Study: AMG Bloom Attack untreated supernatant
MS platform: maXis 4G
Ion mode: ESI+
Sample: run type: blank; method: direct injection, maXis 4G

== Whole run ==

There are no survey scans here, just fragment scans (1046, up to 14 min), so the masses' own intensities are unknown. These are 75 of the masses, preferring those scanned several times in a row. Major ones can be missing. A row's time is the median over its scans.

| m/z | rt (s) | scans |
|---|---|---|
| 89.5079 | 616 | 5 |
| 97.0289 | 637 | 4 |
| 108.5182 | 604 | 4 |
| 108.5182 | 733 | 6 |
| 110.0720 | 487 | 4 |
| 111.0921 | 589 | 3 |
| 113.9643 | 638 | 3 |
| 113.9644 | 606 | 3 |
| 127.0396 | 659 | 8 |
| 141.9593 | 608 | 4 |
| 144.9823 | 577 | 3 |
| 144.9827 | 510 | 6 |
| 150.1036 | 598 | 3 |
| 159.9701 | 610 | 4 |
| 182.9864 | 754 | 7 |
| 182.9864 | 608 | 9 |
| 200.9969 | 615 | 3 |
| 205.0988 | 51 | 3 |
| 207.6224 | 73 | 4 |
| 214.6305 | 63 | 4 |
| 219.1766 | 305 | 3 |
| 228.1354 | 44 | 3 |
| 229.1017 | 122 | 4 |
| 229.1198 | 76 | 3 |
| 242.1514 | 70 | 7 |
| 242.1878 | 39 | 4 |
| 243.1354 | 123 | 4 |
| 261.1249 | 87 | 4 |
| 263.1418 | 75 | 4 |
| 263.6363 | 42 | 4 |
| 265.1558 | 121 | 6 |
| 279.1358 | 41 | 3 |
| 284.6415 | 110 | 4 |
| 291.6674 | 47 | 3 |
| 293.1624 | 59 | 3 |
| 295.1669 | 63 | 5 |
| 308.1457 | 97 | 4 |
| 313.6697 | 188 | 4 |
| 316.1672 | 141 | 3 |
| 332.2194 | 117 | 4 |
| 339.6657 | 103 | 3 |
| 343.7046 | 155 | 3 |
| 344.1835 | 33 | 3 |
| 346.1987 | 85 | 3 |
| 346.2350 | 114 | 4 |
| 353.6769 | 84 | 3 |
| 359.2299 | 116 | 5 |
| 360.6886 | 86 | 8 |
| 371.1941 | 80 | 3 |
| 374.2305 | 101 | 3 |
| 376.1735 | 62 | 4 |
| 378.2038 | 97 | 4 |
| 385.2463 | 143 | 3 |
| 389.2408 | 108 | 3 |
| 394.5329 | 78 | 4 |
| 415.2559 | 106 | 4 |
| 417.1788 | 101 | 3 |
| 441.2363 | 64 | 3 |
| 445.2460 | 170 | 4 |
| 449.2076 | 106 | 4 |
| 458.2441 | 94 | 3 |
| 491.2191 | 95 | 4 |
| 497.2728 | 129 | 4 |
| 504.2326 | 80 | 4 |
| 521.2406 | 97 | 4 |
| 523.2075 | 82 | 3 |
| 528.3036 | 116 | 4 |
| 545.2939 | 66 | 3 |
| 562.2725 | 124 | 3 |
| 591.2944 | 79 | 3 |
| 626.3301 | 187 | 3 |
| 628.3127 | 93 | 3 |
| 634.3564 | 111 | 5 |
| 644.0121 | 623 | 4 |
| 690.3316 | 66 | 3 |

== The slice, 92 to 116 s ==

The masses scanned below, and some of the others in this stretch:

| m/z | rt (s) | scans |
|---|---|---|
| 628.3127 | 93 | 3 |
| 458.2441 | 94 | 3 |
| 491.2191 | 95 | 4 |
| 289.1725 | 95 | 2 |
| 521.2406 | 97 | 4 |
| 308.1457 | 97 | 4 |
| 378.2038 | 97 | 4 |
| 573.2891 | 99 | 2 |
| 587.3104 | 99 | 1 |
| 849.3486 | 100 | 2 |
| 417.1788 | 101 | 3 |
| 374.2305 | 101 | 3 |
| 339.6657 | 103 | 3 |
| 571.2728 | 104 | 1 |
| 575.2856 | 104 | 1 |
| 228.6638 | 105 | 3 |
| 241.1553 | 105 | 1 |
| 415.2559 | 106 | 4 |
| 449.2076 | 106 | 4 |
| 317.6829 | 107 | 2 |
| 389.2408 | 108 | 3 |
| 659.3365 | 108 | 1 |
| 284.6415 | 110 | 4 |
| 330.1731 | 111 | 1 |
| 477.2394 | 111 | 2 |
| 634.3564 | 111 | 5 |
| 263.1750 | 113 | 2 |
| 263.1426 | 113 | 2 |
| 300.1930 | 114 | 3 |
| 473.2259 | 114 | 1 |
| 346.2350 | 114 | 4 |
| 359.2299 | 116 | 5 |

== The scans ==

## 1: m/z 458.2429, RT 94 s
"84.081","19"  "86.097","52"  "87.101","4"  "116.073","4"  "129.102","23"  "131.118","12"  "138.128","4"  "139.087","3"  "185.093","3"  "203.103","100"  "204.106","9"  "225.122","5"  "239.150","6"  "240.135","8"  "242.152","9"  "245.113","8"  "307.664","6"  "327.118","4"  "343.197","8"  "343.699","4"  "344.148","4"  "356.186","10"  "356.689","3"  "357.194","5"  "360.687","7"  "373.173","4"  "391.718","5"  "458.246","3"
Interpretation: Low-mass fragments fit 86.097 C5H12N+, 84.081 C5H10N+. Commonly read as 86.097 (leucine or isoleucine immonium), 84.081 (lysine or pipecolate immonium), though other structures fit.

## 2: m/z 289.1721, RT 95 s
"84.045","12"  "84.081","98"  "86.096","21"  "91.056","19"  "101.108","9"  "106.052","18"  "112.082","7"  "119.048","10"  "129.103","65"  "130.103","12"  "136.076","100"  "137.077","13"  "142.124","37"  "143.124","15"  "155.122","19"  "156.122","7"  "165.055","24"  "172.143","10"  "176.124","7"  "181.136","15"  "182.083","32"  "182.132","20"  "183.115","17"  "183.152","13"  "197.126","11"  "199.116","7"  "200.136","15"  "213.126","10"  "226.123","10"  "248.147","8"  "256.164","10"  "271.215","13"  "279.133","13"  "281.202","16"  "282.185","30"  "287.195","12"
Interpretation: Low-mass fragments fit 142.124 C8H16NO+, 101.108 C5H13N2+, 86.096 C5H12N+, 84.081 C5H10N+, 84.045 C4H6NO+. Commonly read as 86.096 (leucine or isoleucine immonium), 84.081 (lysine or pipecolate immonium), though other structures fit.

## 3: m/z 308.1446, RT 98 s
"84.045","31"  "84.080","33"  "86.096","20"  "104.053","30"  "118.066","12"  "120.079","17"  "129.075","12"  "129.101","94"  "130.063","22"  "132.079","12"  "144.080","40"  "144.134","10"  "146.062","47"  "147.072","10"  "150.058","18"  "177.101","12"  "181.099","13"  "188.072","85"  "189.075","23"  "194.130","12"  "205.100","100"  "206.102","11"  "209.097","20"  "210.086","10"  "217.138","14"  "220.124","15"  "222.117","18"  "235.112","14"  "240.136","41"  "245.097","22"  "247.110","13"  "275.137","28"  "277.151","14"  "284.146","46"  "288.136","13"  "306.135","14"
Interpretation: Low-mass fragments fit 118.066 C8H8N+, 86.096 C5H12N+, 84.045 C4H6NO+. Commonly read as 86.096 (leucine or isoleucine immonium), 84.045 (glutamate or glutamine fragment), though other structures fit.

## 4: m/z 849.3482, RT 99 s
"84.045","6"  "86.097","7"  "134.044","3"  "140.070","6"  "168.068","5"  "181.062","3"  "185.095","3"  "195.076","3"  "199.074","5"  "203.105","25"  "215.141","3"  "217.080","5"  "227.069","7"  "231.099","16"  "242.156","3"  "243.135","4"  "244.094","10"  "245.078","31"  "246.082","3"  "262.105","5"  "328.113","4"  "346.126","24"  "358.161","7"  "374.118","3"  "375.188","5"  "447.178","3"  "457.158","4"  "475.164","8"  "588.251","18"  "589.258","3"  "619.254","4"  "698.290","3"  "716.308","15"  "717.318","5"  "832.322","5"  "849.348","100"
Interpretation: Likely formula C33H52N8O18 ([M+H]+, ion C33H53N8O18+). (p = 0.81). Likely class: Carboxylic acids and derivatives.
Assigned peaks:
- 84.045 = C4H6NO+
- 86.097 = C5H12N+
- 140.070 = C5H8N4O+•
- 168.068 = C11H8N2+•
- 181.062 = C8H9N2O3+
- 185.095 = C11H11N3+•
- 195.076 = C9H11N2O3+
- 199.074 = C9H7N6+
- 203.105 = C9H11N6+
- 215.141 = C10H19N2O3+
- 227.069 = C10H7N6O+
- 242.156 = C16H20NO+
- 832.322 = C33H50N7O18+ loss of NH3
- 849.348 = C33H53N8O18+ precursor

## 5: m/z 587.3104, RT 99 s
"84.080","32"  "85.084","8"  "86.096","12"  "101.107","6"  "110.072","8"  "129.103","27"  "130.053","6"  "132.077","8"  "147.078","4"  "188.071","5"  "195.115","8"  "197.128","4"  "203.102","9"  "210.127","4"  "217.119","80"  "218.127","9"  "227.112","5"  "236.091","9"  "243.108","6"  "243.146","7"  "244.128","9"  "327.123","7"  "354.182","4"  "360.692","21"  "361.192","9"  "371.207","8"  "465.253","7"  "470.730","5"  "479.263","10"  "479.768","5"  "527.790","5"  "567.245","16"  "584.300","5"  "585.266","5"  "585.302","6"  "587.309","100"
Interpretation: Low-mass fragments fit 101.107 C5H13N2+, 84.080 C5H10N+. Commonly read as 84.080 (lysine or pipecolate immonium), though other structures fit.

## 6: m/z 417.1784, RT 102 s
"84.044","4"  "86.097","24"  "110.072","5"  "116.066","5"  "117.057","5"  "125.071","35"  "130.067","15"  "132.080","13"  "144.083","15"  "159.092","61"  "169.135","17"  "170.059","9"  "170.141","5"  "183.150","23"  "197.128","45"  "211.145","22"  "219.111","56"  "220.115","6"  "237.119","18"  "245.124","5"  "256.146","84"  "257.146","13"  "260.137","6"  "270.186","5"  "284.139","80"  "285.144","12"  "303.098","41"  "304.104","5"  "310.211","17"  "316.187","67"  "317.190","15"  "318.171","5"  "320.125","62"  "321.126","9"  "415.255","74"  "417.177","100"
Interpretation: Likely O=C(O)CC(NC(=O)C(Cc1c[nH]c2ccccc12)NC(=O)C1CCCN1)C(=O)O or a close isomer (C20H24N4O6, [M+H]+). (p = 0.77).
Assigned peaks:
- 84.044 = C4H6NO+
- 86.097 = C5H12N+
- 110.072 = C5H8N3+
- 125.071 = C6H9N2O+
- 159.092 = C10H11N2+
- 169.135 = C9H17N2O+
- 183.150 = C10H19N2O+
- 197.128 = C10H17N2O2+
- 211.145 = C11H19N2O2+
- 237.119 = C7H17N4O5+
- 245.124 = C9H17N4O4+
- 256.146 = C15H18N3O+
- 270.186 = C18H24NO+
- 284.139 = C16H18N3O2+
- 303.098 = C15H15N2O5+
- 318.171 = C18H24NO4+ loss of C2HN3O2
- 320.125 = C15H18N3O5+ loss of C5H7NO
- 417.177 = C20H25N4O6+ precursor

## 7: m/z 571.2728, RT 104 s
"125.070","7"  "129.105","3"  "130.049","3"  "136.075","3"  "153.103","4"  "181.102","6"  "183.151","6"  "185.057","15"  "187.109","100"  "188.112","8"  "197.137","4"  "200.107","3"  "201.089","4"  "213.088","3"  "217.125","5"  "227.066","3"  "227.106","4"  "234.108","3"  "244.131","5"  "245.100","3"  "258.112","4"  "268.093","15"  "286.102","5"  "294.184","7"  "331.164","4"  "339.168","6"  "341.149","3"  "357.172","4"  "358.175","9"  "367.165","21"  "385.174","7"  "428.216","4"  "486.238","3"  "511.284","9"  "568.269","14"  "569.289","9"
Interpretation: Likely formula C24H38N6O10 ([M+H]+, ion C24H39N6O10+). A better scan would help confirm this. (p = 0.72).
Assigned peaks:
- 153.103 = C8H13N2O+
- 181.102 = C14H13+
- 187.109 = C8H15N2O3+
- 244.131 = C10H18N3O4+
- 268.093 = C11H14N3O5+
- 385.174 = C16H25N4O7+

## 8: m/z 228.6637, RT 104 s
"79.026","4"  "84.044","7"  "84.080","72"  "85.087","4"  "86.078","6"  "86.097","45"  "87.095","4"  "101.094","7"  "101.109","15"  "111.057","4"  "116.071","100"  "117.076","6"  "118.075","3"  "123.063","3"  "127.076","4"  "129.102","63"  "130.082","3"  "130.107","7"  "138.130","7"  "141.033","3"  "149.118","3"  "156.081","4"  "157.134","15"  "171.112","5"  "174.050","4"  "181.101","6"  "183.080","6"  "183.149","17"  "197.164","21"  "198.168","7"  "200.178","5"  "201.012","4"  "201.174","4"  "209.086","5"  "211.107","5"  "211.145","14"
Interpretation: Unknown.

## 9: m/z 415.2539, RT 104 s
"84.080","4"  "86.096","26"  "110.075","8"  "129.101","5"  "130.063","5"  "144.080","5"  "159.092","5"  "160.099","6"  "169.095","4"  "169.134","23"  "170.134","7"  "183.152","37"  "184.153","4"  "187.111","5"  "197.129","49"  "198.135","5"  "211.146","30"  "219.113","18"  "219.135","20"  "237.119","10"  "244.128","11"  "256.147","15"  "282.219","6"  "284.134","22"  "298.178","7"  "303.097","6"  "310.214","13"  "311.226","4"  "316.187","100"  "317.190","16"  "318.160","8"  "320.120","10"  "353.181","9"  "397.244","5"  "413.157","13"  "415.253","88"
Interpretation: Low-mass fragments fit 160.099 C7H14NO3+, 159.092 C10H11N2+, 86.096 C5H12N+. Commonly read as 86.096 (leucine or isoleucine immonium), though other structures fit.

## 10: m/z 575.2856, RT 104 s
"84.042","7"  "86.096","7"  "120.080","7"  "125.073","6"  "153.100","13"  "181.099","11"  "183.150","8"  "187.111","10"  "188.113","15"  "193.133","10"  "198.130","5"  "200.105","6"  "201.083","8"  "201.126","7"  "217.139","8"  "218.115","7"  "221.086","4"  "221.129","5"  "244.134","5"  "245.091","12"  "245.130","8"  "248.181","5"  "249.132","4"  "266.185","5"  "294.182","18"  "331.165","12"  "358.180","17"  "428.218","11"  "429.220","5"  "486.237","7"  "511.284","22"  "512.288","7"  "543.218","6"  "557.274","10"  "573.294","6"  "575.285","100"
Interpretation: Tentative composition C27H39N6O8+. (p = 0.88). Likely class: Polypeptides. A better scan would help confirm this.
Assigned peaks:
- 86.096 = C5H12N+
- 183.150 = C10H19N2O+
- 187.111 = C11H13N3+•
- 201.126 = C12H15N3+•
- 218.115 = C8H16N3O4+
- 221.086 = C15H11NO+•
- 221.129 = C12H17N2O2+
- 244.134 = C15H18NO2+
- 245.130 = C14H17N2O2+
- 249.132 = C7H17N6O4+
- 294.182 = C15H24N3O3+
- 486.237 = C24H32N5O6+ loss of C3H7NO2
- 557.274 = C27H37N6O7+ loss of H2O
- 575.285 = C27H39N6O8+ precursor

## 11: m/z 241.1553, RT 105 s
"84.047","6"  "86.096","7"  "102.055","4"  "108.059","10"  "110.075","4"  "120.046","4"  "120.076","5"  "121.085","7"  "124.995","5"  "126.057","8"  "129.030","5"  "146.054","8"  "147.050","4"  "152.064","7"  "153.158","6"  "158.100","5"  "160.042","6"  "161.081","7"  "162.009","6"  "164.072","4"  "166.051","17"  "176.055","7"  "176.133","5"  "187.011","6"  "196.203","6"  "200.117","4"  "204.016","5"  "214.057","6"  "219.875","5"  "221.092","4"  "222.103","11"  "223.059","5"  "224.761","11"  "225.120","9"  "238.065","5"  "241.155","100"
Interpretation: Tentative composition C12H21N2O3+. A better scan would help confirm this.

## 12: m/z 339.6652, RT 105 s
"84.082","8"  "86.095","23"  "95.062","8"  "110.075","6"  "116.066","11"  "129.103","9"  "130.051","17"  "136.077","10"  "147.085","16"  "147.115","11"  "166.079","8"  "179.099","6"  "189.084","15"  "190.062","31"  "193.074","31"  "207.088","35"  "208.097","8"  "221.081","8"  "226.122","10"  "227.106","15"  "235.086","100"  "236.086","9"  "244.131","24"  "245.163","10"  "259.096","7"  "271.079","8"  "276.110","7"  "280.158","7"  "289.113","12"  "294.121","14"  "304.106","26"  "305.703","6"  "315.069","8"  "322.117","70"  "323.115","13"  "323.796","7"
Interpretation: Low-mass fragments fit 136.077 C8H10NO+, 130.051 C5H8NO3+, 129.103 C6H13N2O+, 84.082 C5H10N+.

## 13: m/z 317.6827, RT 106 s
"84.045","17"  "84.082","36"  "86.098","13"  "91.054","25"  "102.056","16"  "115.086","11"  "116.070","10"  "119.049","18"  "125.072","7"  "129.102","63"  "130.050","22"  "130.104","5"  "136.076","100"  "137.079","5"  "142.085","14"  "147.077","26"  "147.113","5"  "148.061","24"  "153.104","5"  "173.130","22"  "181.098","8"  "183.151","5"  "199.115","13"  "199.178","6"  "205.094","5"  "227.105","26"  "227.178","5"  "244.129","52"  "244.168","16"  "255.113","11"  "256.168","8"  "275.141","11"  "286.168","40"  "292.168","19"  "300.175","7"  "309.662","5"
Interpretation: Low-mass fragments fit 116.070 C5H10NO2+, 102.056 C4H8NO2+, 91.054 C7H7+, 86.098 C5H12N+, 84.082 C5H10N+, 84.045 C4H6NO+. Commonly read as 91.054 (benzyl or tropylium), 84.082 (lysine or pipecolate immonium), 84.045 (glutamate or glutamine fragment), though other structures fit.

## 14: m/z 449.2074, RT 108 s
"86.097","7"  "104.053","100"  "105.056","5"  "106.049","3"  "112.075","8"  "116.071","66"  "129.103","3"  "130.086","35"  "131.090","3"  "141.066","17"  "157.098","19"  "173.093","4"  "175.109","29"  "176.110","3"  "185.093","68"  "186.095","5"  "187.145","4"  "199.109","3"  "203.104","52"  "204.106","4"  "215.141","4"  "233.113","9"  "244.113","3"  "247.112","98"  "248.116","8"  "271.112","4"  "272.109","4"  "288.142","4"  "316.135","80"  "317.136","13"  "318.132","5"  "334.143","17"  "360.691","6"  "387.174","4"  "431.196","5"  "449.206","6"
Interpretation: Likely CSCCC(NC(=O)C(NC(=O)C(N)C(C)O)C(C)O)C(=O)N1CCCC1C(=O)O or a close isomer (C18H32N4O7S, [M+H]+). (p = 0.78). Likely class: Carboxylic acids and derivatives.
Assigned peaks:
- 86.097 = C5H12N+
- 104.053 = C4H10NS+
- 116.071 = C5H10NO2+
- 130.086 = C6H12NO2+
- 141.066 = C6H9N2O2+
- 157.098 = C7H13N2O2+
- 173.093 = C7H13N2O3+
- 175.109 = C7H15N2O3+
- 185.093 = C8H13N2O3+
- 187.145 = C9H19N2O2+
- 203.104 = C8H15N2O4+
- 233.113 = C9H17N2O5+
- 247.112 = C10H19N2O3S+
- 288.142 = C17H22NOS+
- 316.135 = C13H22N3O4S+
- 318.132 = C12H20N3O7+
- 431.196 = C18H31N4O6S+ loss of H2O
- 449.206 = C18H33N4O7S+ precursor

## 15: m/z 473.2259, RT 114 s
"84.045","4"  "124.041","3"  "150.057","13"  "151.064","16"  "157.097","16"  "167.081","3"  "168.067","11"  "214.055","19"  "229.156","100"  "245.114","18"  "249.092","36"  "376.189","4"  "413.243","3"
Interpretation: Candidate ion formulas, none certain: C20H33N4O9+ 0.10. Low-mass fragments fit 168.067 C8H10NO3+.

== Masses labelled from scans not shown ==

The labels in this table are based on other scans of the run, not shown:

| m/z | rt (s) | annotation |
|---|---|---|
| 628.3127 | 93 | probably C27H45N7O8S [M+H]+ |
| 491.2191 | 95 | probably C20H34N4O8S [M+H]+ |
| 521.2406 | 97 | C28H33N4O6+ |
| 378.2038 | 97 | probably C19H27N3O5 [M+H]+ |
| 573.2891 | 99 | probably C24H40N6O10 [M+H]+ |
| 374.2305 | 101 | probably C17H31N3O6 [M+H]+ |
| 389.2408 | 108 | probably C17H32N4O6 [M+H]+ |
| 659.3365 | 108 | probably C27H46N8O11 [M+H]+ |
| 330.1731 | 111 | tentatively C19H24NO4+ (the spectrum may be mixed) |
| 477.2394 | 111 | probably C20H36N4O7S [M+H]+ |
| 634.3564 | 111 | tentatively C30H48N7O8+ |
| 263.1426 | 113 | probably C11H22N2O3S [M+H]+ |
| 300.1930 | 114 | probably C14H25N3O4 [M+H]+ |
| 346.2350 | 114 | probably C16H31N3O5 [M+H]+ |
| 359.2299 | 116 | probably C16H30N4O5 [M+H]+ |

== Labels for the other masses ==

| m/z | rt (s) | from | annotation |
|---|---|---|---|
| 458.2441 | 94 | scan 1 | unassigned |
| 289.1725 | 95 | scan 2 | unassigned |
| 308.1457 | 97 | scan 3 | unassigned |
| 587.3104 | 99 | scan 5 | unassigned |
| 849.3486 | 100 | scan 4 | probably C33H52N8O18 [M+H]+ |
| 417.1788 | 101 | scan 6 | likely O=C(O)CC(NC(=O)C(Cc1c[nH]c2ccccc12)NC(=O)C1CCCN1)C(=O)O or an isomer, C20H24N4O6 [M+H]+ |
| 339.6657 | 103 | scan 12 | unassigned |
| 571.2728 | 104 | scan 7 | probably C24H38N6O10 [M+H]+ |
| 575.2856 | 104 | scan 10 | tentatively C27H39N6O8+ |
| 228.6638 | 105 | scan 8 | unassigned |
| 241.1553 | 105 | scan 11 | tentatively C12H21N2O3+ |
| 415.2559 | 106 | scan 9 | unassigned |
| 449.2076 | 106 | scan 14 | likely CSCCC(NC(=O)C(NC(=O)C(N)C(C)O)C(C)O)C(=O)N1CCCC1C(=O)O or an isomer, C18H32N4O7S [M+H]+ |
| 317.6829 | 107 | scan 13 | unassigned |
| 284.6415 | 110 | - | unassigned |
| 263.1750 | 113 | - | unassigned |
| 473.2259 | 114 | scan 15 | unassigned |